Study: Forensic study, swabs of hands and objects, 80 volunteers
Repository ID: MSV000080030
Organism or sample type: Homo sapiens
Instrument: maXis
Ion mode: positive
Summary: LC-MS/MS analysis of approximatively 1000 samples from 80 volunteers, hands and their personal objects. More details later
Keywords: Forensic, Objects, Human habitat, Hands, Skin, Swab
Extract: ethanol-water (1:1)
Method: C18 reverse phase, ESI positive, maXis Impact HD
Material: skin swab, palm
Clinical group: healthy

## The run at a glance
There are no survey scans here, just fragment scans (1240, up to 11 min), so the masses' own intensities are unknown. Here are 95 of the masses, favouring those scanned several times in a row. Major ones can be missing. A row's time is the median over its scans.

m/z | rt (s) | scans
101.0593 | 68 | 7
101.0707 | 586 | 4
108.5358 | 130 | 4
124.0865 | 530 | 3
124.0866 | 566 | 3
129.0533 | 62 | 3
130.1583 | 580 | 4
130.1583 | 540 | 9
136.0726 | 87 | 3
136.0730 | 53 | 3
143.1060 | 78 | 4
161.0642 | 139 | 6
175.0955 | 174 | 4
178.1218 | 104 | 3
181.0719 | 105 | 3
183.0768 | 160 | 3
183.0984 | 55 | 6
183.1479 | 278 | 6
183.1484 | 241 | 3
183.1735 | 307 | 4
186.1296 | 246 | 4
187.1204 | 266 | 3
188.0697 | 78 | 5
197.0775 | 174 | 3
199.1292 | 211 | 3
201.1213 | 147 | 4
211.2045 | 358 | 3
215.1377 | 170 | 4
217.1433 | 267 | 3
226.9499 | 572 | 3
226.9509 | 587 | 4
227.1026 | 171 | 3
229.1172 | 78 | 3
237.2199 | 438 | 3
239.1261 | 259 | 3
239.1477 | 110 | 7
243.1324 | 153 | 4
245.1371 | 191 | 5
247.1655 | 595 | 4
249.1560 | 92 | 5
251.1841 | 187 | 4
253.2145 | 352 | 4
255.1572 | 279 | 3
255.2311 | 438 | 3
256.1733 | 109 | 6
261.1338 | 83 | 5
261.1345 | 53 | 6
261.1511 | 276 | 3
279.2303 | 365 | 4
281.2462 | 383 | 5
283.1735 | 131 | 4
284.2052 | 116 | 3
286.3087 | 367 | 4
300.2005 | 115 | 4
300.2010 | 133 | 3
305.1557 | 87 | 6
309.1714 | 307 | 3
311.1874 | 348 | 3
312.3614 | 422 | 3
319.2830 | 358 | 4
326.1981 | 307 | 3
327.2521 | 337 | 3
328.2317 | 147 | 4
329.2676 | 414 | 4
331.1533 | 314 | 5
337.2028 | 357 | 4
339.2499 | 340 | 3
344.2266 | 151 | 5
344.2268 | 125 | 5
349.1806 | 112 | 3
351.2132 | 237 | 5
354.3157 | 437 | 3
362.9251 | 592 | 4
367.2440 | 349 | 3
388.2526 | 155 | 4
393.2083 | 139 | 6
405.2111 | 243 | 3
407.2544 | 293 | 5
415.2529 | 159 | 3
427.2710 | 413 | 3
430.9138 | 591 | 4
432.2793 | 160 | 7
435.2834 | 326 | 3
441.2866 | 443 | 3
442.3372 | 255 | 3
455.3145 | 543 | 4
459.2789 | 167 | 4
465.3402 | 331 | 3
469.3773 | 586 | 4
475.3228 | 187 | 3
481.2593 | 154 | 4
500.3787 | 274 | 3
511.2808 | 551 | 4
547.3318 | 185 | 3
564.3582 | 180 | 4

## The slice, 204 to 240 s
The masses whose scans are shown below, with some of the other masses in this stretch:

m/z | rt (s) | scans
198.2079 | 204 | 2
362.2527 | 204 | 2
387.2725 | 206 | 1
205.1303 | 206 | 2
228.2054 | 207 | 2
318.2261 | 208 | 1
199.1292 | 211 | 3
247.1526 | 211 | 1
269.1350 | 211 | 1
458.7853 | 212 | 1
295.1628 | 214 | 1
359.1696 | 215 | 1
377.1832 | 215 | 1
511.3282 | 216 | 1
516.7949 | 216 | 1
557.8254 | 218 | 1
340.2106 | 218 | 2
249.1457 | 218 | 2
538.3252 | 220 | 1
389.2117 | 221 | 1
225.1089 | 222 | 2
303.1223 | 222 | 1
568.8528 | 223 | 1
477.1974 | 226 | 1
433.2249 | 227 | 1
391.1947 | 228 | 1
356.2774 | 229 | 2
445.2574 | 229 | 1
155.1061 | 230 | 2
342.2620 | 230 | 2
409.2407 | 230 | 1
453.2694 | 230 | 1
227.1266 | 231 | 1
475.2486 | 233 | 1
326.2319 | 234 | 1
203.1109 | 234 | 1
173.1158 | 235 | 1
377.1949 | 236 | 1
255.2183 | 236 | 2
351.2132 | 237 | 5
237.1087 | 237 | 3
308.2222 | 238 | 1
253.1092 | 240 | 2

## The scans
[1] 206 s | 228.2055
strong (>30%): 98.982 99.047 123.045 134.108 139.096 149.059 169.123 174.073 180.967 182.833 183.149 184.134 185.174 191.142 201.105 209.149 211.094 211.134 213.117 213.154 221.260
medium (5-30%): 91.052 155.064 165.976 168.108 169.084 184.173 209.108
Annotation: Precursor loses C2H7N to 183.149.

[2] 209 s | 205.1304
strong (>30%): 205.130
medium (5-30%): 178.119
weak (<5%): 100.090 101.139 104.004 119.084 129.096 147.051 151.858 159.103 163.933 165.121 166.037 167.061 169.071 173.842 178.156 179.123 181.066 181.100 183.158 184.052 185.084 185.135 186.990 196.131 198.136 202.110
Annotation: Ion formula C10H18N2NaO+; adduct and structure open. This ion alone may not settle the call.

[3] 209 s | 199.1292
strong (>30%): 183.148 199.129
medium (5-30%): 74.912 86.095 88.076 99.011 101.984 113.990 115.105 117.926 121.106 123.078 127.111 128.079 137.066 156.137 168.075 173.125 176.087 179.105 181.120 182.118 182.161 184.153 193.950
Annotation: No annotation.

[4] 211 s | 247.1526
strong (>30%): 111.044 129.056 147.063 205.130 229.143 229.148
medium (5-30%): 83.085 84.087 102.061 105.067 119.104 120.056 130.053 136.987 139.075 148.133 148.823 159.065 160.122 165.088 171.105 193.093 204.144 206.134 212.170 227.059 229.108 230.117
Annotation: Best ion formula, uncertain: C12H23O5+. Much of the strong signal is not assigned to this ion.

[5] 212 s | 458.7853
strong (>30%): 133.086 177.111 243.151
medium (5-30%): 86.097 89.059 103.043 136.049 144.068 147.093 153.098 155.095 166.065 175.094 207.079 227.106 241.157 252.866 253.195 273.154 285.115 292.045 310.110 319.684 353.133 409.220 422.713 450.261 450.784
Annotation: Low-mass fragments fit 89.059 C4H9O2+, 86.097 C5H12N+.

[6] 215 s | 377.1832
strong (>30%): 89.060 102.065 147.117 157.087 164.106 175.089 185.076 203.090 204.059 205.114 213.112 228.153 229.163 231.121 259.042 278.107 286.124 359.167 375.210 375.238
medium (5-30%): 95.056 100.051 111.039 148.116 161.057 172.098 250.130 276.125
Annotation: Low-mass fragments fit 147.117 C11H15+, 102.065 C3H8N3O+, 89.060 C4H9O2+.

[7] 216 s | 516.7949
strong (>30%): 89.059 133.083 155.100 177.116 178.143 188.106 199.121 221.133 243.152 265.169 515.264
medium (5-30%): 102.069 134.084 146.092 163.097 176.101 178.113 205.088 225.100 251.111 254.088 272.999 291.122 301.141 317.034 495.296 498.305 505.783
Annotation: Low-mass fragments fit 89.059 C4H9O2+.

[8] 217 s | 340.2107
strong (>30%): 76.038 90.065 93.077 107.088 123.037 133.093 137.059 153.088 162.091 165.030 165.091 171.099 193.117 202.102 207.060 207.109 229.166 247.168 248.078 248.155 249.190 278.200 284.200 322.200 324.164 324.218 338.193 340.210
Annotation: Best ion formula, uncertain: C18H30NO5+. Much of the strong signal is not assigned to this ion.

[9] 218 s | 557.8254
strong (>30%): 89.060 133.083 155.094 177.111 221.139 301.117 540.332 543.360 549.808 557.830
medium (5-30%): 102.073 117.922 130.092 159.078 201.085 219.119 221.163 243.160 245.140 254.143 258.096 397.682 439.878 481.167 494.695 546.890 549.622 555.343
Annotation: Low-mass fragments fit 89.060 C4H9O2+.

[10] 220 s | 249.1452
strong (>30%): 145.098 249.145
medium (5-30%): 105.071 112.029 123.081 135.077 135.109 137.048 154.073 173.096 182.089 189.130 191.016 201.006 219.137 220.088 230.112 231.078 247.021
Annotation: Likely formula C13H22O3 ([M+Na]+, ion C13H22NaO3+).

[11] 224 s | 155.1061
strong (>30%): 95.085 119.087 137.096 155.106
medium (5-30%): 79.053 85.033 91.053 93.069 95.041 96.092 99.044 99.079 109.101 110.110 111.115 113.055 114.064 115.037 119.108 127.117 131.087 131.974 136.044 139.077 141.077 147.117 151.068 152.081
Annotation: Ion formula C9H15O2+; adduct and structure open. Class: Lactones.
Fragment ions:
155.106 = precursor
137.096 = C9H13O+
109.101 = C8H13+
99.079 = C6H11O+
99.044 = C5H7O2+
95.085 = C7H11+
93.069 = C7H9+
91.053 = C7H7+
79.053 = C6H7+

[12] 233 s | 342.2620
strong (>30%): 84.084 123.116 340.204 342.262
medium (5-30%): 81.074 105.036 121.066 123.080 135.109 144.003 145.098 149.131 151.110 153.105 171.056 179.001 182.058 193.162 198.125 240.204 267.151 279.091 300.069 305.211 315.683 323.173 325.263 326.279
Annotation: Best ion formula, uncertain: C19H36NO4+. Much of the strong signal is not assigned to this ion.

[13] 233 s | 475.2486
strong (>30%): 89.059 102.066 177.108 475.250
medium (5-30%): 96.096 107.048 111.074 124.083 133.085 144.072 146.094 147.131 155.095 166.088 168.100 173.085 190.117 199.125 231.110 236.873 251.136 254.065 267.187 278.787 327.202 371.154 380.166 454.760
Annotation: Low-mass fragments fit 89.059 C4H9O2+.

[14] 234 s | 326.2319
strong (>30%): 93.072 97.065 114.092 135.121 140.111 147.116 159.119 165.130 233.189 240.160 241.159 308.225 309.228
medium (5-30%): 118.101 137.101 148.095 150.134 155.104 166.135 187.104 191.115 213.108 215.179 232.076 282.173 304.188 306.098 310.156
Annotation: Ion formula C18H32NO4+; adduct and structure open. Much of the strong signal is not assigned to this ion.

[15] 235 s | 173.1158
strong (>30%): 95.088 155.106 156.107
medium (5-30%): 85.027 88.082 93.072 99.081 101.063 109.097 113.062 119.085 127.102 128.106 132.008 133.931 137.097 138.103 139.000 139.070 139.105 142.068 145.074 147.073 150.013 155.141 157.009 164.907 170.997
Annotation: Best ion formula, uncertain: C9H17O3+. Much of the strong signal is not assigned to this ion.

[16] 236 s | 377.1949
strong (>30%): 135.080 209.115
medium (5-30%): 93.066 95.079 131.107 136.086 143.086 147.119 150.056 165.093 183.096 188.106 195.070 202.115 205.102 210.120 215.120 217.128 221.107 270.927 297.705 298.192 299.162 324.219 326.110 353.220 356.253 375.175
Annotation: Likely Bisphenol A bis(2,3-dihydroxypropyl) ether, CC(C)(c1ccc(OCC(O)CO)cc1)c1ccc(OCC(O)CO)cc1 (C21H28O6, [M+H]+). Class: Benzene and substituted derivatives.
Fragment ions:
299.162 = C19H23O3+
209.115 = C12H17O3+
135.080 = C9H11O+
131.107 = C7H15O2+
Ranked candidates for C21H28O6 [M+H]+:
85% Bisphenol A bis(2,3-dihydroxypropyl) ether, CC(C)(c1ccc(OCC(O)CO)cc1)c1ccc(OCC(O)CO)cc1
4% CC(C)(c1ccc(OCCOCO)cc1)c1ccc(OCCOCO)cc1
3% CC(O)C(O)Oc1ccc(C(C)(C)c2ccc(OC(O)C(C)O)cc2)cc1
8% not listed

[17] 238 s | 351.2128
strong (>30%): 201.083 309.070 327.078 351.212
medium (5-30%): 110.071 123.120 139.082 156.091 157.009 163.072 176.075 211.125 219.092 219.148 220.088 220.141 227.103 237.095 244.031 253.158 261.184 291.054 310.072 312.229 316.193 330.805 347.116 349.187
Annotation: Best ion formula, uncertain: C18H32NaO5+. This ion alone may not settle the call. Much of the strong signal is not assigned to this ion.

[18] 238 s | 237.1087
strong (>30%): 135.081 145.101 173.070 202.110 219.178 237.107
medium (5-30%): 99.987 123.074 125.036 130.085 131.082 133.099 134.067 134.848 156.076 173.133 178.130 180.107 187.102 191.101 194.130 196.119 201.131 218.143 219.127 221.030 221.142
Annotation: Best ion formula, uncertain: C11H18NaO4+. This ion alone may not settle the call. Much of the strong signal is not assigned to this ion.

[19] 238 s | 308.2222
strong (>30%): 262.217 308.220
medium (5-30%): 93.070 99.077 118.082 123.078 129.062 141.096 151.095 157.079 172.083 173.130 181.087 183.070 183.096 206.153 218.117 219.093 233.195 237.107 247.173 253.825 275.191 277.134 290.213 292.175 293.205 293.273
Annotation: Best ion formula, uncertain: C18H30NO3+. Much of the strong signal is not assigned to this ion.

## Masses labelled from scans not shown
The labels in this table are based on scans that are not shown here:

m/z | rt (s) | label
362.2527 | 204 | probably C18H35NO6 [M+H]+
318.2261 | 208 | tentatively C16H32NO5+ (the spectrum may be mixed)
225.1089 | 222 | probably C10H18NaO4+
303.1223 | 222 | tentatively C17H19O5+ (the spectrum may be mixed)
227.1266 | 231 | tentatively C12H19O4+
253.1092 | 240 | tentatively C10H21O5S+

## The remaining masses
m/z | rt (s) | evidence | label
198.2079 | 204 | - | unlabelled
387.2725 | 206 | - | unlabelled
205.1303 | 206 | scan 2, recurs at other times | probably C10H18N2NaO+ (perhaps background, or a peak's tail)
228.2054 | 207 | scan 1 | unlabelled
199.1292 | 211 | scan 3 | unlabelled
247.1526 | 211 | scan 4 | tentatively C12H23O5+ (the spectrum may be mixed)
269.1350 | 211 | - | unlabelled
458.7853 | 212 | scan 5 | unlabelled
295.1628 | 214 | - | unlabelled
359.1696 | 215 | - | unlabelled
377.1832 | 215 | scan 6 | unlabelled
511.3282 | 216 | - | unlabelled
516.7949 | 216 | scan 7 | unlabelled
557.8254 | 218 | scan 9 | unlabelled
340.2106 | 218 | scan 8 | tentatively C18H30NO5+ (the spectrum may be mixed)
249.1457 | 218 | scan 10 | probably C13H22O3 [M+Na]+
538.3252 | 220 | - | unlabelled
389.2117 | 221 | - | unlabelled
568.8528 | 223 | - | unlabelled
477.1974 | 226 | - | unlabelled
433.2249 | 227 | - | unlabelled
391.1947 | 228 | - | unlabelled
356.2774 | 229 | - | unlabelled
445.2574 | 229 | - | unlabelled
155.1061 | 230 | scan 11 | C9H15O2+
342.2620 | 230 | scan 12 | tentatively C19H36NO4+ (the spectrum may be mixed)
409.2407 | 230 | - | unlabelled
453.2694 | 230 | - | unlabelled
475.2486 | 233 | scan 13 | unlabelled
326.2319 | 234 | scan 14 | probably C18H32NO4+ (the spectrum may be mixed)
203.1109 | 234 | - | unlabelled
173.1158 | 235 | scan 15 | tentatively C9H17O3+ (the spectrum may be mixed)
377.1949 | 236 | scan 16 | likely Bisphenol A bis(2,3-dihydroxypropyl) ether, C21H28O6 [M+H]+, usually a lab contaminant
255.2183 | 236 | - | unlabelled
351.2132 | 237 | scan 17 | tentatively C18H32NaO5+ (the spectrum may be mixed)
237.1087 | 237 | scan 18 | tentatively C11H18NaO4+ (the spectrum may be mixed)
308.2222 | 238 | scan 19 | tentatively C18H30NO3+ (the spectrum may be mixed)